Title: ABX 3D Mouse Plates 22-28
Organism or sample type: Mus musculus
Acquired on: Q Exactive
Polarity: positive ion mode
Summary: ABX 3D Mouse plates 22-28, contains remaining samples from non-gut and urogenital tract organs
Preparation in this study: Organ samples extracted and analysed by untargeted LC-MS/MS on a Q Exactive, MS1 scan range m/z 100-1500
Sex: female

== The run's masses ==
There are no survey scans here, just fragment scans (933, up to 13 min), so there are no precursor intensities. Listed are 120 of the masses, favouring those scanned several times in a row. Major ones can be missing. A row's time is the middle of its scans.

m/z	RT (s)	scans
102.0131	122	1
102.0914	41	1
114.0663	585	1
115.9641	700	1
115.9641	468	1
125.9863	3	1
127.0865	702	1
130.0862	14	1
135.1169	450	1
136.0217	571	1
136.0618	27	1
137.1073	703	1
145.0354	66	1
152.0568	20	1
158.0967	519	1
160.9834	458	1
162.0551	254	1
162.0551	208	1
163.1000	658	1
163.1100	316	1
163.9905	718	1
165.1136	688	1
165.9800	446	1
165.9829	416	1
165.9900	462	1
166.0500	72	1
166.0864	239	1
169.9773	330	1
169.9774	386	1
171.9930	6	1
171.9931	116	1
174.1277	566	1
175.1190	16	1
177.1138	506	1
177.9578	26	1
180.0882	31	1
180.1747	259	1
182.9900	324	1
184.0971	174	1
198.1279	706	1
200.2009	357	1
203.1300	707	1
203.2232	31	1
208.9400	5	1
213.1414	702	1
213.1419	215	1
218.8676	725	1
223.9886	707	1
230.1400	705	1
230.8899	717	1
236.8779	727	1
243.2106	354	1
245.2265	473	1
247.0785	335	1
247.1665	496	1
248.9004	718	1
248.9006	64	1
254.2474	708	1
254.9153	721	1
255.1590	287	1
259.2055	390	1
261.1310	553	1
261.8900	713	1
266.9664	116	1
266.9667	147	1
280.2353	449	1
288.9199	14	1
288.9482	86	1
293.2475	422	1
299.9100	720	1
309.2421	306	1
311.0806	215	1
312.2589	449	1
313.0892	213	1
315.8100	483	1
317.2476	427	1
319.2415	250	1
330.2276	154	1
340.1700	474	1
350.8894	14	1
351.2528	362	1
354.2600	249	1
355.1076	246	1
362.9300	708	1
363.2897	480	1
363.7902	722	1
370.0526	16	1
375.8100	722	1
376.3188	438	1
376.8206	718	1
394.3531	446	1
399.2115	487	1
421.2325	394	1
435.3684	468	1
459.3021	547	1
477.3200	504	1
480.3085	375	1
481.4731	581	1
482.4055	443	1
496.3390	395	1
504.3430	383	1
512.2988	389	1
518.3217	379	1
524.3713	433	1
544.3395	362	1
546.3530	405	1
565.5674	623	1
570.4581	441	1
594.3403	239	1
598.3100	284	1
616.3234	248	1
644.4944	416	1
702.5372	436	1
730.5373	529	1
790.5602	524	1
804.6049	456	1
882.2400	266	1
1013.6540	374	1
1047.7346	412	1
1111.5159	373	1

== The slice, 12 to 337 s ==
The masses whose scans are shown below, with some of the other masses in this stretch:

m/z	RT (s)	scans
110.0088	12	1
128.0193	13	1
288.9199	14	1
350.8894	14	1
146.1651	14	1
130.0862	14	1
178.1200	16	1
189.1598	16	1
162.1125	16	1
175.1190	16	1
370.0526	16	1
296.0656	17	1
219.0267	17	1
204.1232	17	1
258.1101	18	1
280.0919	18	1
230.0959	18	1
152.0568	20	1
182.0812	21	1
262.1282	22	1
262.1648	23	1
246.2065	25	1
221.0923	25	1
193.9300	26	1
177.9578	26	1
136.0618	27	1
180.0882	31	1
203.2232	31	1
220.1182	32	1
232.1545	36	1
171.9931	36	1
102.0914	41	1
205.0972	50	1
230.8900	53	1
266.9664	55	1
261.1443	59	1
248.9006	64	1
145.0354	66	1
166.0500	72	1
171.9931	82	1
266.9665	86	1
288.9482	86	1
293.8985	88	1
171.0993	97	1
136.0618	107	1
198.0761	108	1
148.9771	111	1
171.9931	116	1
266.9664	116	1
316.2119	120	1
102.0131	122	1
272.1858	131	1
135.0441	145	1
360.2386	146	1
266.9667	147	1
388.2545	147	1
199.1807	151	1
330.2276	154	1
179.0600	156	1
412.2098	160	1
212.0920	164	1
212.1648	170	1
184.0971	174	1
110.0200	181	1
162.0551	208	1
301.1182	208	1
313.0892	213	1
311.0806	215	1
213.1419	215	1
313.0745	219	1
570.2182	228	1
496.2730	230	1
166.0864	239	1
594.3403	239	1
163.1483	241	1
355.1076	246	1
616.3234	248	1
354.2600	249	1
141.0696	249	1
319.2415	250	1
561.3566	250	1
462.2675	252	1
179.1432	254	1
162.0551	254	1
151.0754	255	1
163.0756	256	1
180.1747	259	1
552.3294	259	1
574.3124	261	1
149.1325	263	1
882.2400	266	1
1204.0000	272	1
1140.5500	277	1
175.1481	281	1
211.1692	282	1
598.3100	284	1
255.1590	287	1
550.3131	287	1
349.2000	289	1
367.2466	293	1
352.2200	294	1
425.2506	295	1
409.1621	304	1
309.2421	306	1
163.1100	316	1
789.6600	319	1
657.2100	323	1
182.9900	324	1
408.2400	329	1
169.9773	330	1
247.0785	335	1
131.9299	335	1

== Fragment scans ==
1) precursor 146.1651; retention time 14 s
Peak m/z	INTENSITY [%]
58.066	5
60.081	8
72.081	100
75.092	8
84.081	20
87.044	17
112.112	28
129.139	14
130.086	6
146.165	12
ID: The precursor loses H3N (ammonia) to 129.139. C7H19N3, seen as [M+H]+. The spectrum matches spermidine, C(CCN)NCCCCN (MSI level 2).

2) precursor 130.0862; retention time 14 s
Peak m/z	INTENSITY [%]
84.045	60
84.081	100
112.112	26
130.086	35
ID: Peaks explained: 84.081 C5H10N+, 84.045 C4H6NO+. The ion is C6H12NO2+. May be an in-source fragment. Confidence 1.00.

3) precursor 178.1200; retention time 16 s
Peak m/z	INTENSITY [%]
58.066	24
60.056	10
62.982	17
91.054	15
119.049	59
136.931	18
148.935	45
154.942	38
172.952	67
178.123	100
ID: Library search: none. No formula scored well. Small ions: 58.066 C3H8N+.

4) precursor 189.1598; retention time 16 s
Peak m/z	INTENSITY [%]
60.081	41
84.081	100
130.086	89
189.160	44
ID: Level 2: Nepsilon,nepsilon,nepsilon-trimethyllysine | C9H20N2O2 | [M+H]+ | C[N+](C)(C)CCCCC(N)C(=O)[O-]. (Carboxylic acids and derivatives)

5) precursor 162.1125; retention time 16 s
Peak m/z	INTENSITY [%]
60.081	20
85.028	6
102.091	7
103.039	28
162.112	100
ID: The ion is C7H16NO3+. Confidence 1.00.

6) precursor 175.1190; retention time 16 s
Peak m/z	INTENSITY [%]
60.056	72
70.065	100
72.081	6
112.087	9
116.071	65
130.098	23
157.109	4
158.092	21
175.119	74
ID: Fragments: 158.092 C6H12N3O2+, 130.098 C5H12N3O+, 116.071 C5H10NO2+, 70.065 C4H8N+. Putatively Arginine (C6H14N4O2, [M+H]+): N=C(N)NCCCC(N)C(=O)O

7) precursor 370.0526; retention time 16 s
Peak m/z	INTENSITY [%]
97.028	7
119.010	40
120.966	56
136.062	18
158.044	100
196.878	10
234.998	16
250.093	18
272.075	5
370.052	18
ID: Fragments: 158.044 C5H5N5Na+, 119.010 C5H4NaO2+. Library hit: adenosine 5'-monophosphate; C10H14N5O7P; [M+Na]+; Nc1ncnc2c1ncn2C1OC(COP(=O)(O)O)C(O)C1O.

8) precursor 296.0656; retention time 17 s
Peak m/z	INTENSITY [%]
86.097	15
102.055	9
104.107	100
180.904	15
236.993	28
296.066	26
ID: Fragment formulas: 236.993 C5H11KO6P+, 104.107 C5H14NO+, 102.055 C4H8NO2+, 86.097 C5H12N+. [M+K]+ of C8H20NO6P: Glycero-3-phosphocholine, C[N+](C)(C)CCOP(=O)([O-])OCC(O)CO. Confidence 0.90. Class: Glycerophospholipids.
Structure candidates for C8H20NO6P [M+K]+, most likely first:
Glycero-3-phosphocholine, C[N+](C)(C)CCOP(=O)([O-])OCC(O)CO, p=0.90
not listed, p=0.10

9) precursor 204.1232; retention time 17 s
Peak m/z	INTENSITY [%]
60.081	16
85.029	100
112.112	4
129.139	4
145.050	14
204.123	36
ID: The ion is C9H18NO4+. Confidence 1.00. Class: Carboxylic acids and derivatives.

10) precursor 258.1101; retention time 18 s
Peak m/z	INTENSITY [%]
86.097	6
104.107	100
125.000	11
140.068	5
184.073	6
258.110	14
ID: Appears at about the same time as scan 8, and together they fit one molecule, C8H20NO6P, as [M+K]+ there and [M+H]+ here. Without that clue: Level 2: Glycero-3-phosphocholine | C8H21NO6P | [M]+ | C[N+](C)(C)CCOP(=O)(O)OCC(O)CO

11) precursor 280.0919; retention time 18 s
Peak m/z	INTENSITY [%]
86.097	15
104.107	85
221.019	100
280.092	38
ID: Appears at about the same time as scan 8, and together they fit one molecule, C8H20NO6P, as [M+K]+ there and [M+Na]+ here. [M+Na]+ of C8H20NO6P: Glycero-3-phosphocholine, C[N+](C)(C)CCOP(=O)([O-])OCC(O)CO. Confidence 0.98.
Structure candidates for C8H20NO6P [M+Na]+, most likely first:
Glycero-3-phosphocholine, C[N+](C)(C)CCOP(=O)([O-])OCC(O)CO, p=0.98
not listed, p=0.02

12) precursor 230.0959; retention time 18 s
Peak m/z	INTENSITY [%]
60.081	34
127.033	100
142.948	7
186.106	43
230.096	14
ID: [M+H]+ of Ergothioneine (C9H15N3O2S); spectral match. C[N+](C)(C)C(Cc1c[nH]c(=S)[nH]1)C(=O)[O-]. (Organic acids and derivatives / Carboxylic acids and derivatives)

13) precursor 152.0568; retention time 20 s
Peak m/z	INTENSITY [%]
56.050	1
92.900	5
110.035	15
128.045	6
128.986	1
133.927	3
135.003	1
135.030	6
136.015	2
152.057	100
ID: Assigned ions: 135.030 C5H3N4O+, 110.035 C4H4N3O+, 56.050 C3H6N+. The ion is C5H6N5O+. Confidence 1.00. Class: Imidazopyrimidines.

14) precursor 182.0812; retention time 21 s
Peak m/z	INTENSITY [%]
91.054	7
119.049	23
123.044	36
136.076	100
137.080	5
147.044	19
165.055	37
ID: [M+H]+, C9H11NO3, NC(Cc1ccc(O)cc1)C(=O)O, Tyrosine [level 2] Stereochemistry is not determined.

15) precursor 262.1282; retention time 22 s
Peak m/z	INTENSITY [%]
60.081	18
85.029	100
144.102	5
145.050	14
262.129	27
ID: Peaks explained: 145.050 C6H9O4+, 85.029 C4H5O2+, 60.081 C3H10N+. [M+H]+ of CAR 4:1;O2, C11H19NO6 (rule-based lipid annotation).

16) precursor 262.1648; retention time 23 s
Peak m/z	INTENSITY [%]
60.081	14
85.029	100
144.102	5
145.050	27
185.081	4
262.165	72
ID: [M+H]+ of CAR 5:0;O, C12H23NO5 (rule-based lipid annotation). Only the carbons, unsaturation and extra oxygens of the chain are known.

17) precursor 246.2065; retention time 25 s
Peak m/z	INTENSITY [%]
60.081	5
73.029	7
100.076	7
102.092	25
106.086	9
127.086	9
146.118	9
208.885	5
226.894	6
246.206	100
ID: The ion is C13H28NO3+. Confidence 0.94.

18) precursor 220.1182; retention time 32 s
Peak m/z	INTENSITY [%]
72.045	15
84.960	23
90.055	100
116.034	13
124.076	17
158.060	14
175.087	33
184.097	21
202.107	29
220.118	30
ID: [M+H]+ of C9H17NO5: pantothenic acid, CC(C)(CO)C(O)C(=O)NCCC(=O)O. Confidence 0.92.
Structure candidates for C9H17NO5 [M+H]+, most likely first:
pantothenic acid, CC(C)(CO)C(O)C(=O)NCCC(=O)O, p=0.92
not listed, p=0.08

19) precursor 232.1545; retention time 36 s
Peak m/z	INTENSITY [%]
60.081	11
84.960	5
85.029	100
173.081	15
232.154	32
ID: Fragment formulas: 173.081 C8H13O4+, 85.029 C4H5O2+, 60.081 C3H10N+. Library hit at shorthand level: CAR 4:0 | C11H22NO4 | [M]+. Class: acylcarnitine.

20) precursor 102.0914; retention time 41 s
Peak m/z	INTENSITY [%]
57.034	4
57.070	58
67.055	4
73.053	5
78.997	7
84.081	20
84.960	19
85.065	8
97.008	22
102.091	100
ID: The ion is C5H12NO+. Confidence 1.00.

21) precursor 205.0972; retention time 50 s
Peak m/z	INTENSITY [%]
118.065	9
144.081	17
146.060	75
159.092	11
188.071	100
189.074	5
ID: Assigned ions: 188.071 C11H10NO2+, 159.092 C10H11N2+, 146.060 C9H8NO+, 144.081 C10H10N+. [M+H]+ of Tryptophan (C11H12N2O2); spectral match. NC(Cc1c[nH]c2ccccc12)C(=O)O The spectrum does not separate it from O=C(O)CNCc1c[nH]c2ccccc12.

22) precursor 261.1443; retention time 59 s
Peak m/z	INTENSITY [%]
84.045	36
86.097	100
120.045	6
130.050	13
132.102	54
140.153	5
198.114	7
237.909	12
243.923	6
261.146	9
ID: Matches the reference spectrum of gamma-Glutamylleucine. Formula C11H20N2O5, ion [M+H]+, structure CC(C)CC(NC(=O)CCC(N)C(=O)O)C(=O)O. Stereochemistry is not determined. (Organic acids and derivatives > Carboxylic acids and derivatives)

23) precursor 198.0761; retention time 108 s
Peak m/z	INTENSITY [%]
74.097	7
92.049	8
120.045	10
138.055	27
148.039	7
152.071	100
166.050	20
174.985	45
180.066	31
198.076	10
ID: Ion C9H12NO4+, likely [M+H]+ of C9H11NO4; structure open. Confidence 0.93.

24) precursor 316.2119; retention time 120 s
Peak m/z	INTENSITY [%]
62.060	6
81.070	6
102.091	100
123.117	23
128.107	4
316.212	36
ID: Ion C16H30NO5+, likely [M+H]+ of C16H29NO5; structure open. Confidence 0.91. Class: Fatty Acyls.
Structure candidates for C16H29NO5 [M+H]+, most likely first:
COC(=O)CCC(=O)OCCN1C(C)(C)CC(O)CC1(C)C, p=0.11
CC1(C)CC(OC(=O)CCCC(=O)O)CC(C)(C)N1CCO (in silico), p=0.03
COC(=O)CCC(=O)OC1CC(C)(C)N(CCO)C(C)(C)C1 (in silico), p=0.03
not listed, p=0.83

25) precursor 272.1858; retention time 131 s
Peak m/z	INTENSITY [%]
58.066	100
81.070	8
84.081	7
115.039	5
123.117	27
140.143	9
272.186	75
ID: Ion C14H26NO4+, likely [M+H]+ of C14H25NO4; structure open. Confidence 0.98. Class: Fatty Acyls.
Structure candidates for C14H25NO4 [M+H]+, most likely first:
COC(=O)CCC(=O)OC1CC(C)(C)NC(C)(C)C1, p=0.25
CC1(C)CC(OC(=O)CCCC(=O)O)CC(C)(C)N1, p=0.23
CC(CC(=O)OC1CC(C)(C)NC(C)(C)C1)C(=O)O, p=0.04
not listed, p=0.48

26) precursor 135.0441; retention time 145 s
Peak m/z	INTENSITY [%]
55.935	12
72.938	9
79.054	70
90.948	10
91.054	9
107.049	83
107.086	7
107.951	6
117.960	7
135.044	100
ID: The ion is C8H7O2+. Confidence 1.00.
Structure candidates for C8H8O3 [M+H-H2O]+, most likely first:
Mandelic acid, O=C(O)C(O)c1ccccc1, p=0.37
not listed, p=0.63

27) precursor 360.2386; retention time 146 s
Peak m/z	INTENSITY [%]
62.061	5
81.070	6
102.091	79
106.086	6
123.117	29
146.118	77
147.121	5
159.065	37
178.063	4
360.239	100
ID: Assigned product ions: 159.065 C7H11O4+, 146.118 C7H16NO2+, 102.091 C5H12NO+. Ion C18H34NO6+, likely [M+H]+ of C18H33NO6; structure open. Confidence 0.98.
Structure candidates for C18H33NO6 [M+H]+, most likely first:
COC(=O)CCC(=O)OC1CC(C)(C)N(OCC(C)(C)O)C(C)(C)C1, p=0.04
CC(C)(O)CON1C(C)(C)CC(OC(=O)CCCC(=O)O)CC1(C)C, p=0.03
CC1(C)CC(O)CC(C)(C)N1CCOCCOC(=O)CCCC(=O)O (in silico), p=0.03
not listed, p=0.90

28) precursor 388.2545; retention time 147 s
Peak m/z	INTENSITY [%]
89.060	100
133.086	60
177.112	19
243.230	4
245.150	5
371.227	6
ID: [M+NH4]+ of C16H34O9: Octaethylene glycol, OCCOCCOCCOCCOCCOCCOCCOCCO. Confidence 0.91. Class: Organooxygen compounds.
Structure candidates for C16H34O9 [M+NH4]+, most likely first:
Octaethylene glycol, OCCOCCOCCOCCOCCOCCOCCOCCO, p=0.91
not listed, p=0.09

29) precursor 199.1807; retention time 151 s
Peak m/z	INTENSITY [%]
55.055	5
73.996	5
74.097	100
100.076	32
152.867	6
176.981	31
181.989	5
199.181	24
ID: Ion C11H23N2O+, likely [M+H]+ of C11H22N2O; structure open. Confidence 0.95. Class: Organic carbonic acids and derivatives.
Structure candidates for C11H22N2O [M+H]+, most likely first:
3-cyclohexyl-1,1-diethylurea, CCN(CC)C(=O)NC1CCCCC1, p=0.21
not listed, p=0.79

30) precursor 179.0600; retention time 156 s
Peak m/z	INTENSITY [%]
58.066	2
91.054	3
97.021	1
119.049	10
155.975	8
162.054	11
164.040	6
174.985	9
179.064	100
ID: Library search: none. No formula scored well. Small ions: 58.066 C3H8N+.

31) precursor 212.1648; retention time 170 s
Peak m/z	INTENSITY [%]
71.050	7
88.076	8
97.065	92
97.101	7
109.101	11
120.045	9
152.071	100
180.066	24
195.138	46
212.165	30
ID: Assigned ions: 195.138 C12H19O2+, 109.101 C8H13+, 97.101 C7H13+, 97.065 C6H9O+, 88.076 C4H10NO+, 71.050 C4H7O+. Ion formula probably C12H22NO2+. Confidence 0.66.

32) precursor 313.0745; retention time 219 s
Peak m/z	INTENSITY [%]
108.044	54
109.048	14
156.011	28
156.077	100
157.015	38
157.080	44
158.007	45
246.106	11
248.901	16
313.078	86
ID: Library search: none. No formula scored well. Small ions: 156.077 C6H10N3O2+, 108.044 C6H6NO+.

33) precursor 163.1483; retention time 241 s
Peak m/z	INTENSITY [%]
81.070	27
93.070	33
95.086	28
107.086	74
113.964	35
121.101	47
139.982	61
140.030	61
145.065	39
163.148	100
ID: The ion is C12H19+. May be an in-source fragment.

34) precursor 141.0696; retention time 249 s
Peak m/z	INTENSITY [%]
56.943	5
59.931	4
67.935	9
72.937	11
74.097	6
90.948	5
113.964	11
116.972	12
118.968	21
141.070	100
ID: Ion formula probably C11H9+. The call may need more than this one scan.

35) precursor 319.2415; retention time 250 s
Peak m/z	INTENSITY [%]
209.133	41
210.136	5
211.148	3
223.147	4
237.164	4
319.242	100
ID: Ion formula probably C24H31+. Confidence 0.69.

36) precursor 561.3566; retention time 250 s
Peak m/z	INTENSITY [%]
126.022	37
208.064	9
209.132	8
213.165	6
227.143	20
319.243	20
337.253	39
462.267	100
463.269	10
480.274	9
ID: Assigned ions: 462.267 C26H40NO4S+, 337.253 C16H37N2O3S+. Ion C28H53N2O7S+, likely [M+NH4]+ of C28H49NO7S; structure open. Confidence 0.79. Class: Steroids and steroid derivatives.
Structure candidates for C28H49NO7S [M+NH4]+, most likely first:
CCOC1CCC2(C)C(C1)CC(O)C1C2CC(O)C2(C)C(C(C)CCC(=O)NCCS(=O)(=O)O)CCC12 (in silico), p=0.07
CCOC1CC2CC(O)CCC2(C)C2CC(O)C3(C)C(C(C)CCC(=O)NCCS(=O)(=O)O)CCC3C12 (in silico), p=0.06
not listed, p=0.87

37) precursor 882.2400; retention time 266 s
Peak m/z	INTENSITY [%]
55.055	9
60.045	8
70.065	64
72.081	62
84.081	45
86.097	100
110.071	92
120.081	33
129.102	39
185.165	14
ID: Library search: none. No formula scored well. Small ions: 110.071 C5H8N3+, 86.097 C5H12N+, 84.081 C5H10N+, 72.081 C4H10N+, 70.065 C4H8N+.

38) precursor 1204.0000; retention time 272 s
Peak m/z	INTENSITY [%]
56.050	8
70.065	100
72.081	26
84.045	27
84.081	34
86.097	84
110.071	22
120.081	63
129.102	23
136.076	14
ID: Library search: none. No formula scored well. Small ions: 120.081 C8H10N+, 86.097 C5H12N+, 84.081 C5H10N+, 84.045 C4H6NO+, 70.065 C4H8N+.

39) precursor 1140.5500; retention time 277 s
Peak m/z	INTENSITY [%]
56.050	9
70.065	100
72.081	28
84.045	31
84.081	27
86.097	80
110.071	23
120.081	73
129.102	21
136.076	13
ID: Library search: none. No formula scored well. Small ions: 120.081 C8H10N+, 86.097 C5H12N+, 84.045 C4H6NO+, 72.081 C4H10N+, 70.065 C4H8N+.

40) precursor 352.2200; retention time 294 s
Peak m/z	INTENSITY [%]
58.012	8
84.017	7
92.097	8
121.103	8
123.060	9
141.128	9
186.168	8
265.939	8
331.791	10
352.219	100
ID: Ion formula probably C20H31O5+. The selected precursor is its M+1 isotope peak.

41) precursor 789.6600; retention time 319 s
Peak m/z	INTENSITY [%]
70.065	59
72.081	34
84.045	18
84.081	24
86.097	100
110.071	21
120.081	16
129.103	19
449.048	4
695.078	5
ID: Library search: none. No formula scored well. Small ions: 110.071 C5H8N3+, 86.097 C5H12N+, 84.081 C5H10N+, 72.081 C4H10N+, 70.065 C4H8N+.

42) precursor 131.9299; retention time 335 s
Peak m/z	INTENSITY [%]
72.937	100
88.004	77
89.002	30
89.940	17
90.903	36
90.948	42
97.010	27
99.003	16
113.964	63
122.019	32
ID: Likely iron adduct ion: FeC2H3NCl+. Confidence 0.97.

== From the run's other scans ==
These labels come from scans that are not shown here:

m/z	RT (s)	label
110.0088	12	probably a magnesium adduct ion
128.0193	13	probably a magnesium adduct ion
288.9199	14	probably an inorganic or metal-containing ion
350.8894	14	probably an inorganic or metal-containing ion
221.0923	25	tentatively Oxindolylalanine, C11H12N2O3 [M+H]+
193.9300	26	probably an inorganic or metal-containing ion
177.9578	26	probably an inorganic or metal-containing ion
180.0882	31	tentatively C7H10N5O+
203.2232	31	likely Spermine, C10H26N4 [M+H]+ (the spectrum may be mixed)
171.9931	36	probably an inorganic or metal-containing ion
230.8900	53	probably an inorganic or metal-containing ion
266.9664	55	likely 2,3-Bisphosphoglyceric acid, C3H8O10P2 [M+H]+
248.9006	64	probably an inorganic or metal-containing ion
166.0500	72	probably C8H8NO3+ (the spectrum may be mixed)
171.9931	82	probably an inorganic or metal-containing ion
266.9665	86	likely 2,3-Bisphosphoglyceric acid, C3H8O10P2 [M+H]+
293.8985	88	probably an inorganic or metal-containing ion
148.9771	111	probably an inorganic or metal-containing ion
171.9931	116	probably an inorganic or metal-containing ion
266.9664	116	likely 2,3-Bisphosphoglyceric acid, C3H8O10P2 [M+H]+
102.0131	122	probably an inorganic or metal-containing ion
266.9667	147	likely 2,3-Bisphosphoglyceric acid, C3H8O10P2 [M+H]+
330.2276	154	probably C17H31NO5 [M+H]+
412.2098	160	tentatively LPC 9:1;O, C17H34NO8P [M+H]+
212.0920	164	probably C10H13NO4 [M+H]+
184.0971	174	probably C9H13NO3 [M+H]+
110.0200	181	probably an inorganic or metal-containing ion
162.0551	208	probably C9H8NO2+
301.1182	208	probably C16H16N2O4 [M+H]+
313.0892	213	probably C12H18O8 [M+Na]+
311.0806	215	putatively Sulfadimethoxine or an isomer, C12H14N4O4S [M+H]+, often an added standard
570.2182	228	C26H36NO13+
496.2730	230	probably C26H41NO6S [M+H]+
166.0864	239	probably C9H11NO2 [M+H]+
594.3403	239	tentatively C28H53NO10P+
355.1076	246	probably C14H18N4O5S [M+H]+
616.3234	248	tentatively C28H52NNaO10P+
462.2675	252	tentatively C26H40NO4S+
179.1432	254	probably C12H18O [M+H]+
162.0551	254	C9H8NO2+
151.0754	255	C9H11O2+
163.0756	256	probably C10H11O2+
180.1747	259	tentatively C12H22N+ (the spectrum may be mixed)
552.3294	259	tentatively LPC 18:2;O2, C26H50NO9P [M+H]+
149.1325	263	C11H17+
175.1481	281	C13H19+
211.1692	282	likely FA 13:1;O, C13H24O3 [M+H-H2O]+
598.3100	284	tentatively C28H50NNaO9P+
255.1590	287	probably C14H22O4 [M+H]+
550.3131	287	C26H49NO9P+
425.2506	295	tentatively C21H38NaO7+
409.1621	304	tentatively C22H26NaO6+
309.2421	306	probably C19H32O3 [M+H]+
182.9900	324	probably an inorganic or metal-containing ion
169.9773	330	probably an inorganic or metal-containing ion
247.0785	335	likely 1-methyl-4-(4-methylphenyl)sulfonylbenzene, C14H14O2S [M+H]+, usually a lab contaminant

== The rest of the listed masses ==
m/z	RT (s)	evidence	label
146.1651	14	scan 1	putatively spermidine, C7H19N3 [M+H]+
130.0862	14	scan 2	C6H12NO2+
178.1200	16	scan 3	unassigned
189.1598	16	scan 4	putatively Nepsilon,nepsilon,nepsilon-trimethyllysine, C9H20N2O2 [M+H]+
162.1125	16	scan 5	C7H16NO3+
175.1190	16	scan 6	putatively Arginine, C6H14N4O2 [M+H]+
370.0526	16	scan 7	putatively adenosine 5'-monophosphate, C10H14N5O7P [M+Na]+
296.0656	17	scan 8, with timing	probably [M+K]+ of the molecule that gives 280.0919 (Glycero-3-phosphocholine)
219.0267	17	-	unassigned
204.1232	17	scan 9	C9H18NO4+
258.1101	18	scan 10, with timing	putatively Glycero-3-phosphocholine, C8H21NO6P [M]+, though it may just be [M+H]+ of the molecule that gives 280.0919 (Glycero-3-phosphocholine)
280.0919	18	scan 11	Glycero-3-phosphocholine, C8H20NO6P [M+Na]+
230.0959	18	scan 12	putatively Ergothioneine, C9H15N3O2S [M+H]+
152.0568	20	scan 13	C5H6N5O+
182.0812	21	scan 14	putatively Tyrosine, C9H11NO3 [M+H]+
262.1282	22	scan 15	CAR 4:1;O2, C11H19NO6 [M+H]+
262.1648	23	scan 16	CAR 5:0;O, C12H23NO5 [M+H]+
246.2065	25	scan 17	C13H28NO3+
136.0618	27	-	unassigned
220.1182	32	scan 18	pantothenic acid, C9H17NO5 [M+H]+
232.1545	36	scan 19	putatively CAR 4:0, C11H22NO4 [M]+
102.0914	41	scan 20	C5H12NO+
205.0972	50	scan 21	putatively Tryptophan or an isomer, C11H12N2O2 [M+H]+
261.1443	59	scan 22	putatively gamma-Glutamylleucine or an isomer, C11H20N2O5 [M+H]+
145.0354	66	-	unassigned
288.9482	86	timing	probably [M+Na]+ of the molecule that gives 266.9665 (likely 2,3-Bisphosphoglyceric acid)
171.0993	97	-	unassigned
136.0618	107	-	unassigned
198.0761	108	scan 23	probably C9H11NO4 [M+H]+
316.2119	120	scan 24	probably C16H29NO5 [M+H]+
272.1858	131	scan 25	probably C14H25NO4 [M+H]+
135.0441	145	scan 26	C8H7O2+
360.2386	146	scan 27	probably C18H33NO6 [M+H]+
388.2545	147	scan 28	Octaethylene glycol, C16H34O9 [M+NH4]+, usually a lab contaminant
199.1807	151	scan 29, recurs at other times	probably C11H22N2O [M+H]+ (perhaps background, or a peak's tail)
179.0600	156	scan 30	unassigned
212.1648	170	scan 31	tentatively C12H22NO2+
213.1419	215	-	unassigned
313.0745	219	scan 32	unassigned
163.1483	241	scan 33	probably C12H19+
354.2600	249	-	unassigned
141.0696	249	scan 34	tentatively C11H9+
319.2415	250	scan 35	tentatively C24H31+
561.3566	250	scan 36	probably C28H49NO7S [M+NH4]+
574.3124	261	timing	probably [M+Na]+ of the molecule that gives 552.3294 (tentatively LPC 18:2;O2)
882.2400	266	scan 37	unassigned
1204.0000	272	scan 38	unassigned
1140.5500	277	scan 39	unassigned
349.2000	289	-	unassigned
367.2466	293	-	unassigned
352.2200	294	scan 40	perhaps an isotope peak of C20H31O5+
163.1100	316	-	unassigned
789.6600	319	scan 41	unassigned
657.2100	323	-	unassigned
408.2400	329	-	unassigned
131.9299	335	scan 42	probably an iron adduct ion

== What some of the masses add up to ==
- At 18 s, 2 masses probably come from one molecule, Glycero-3-phosphocholine (C8H20NO6P): 280.0919 [M+Na]+ and 296.0656 [M+K]+.
- At 86 s, 2 masses probably come from one molecule, likely 2,3-Bisphosphoglyceric acid (C3H8O10P2): 266.9665 [M+H]+ and 288.9482 [M+Na]+.
- At 259 s, 2 masses probably come from one molecule, tentatively LPC 18:2;O2 (C26H50NO9P): 552.3294 [M+H]+ and 574.3124 [M+Na]+.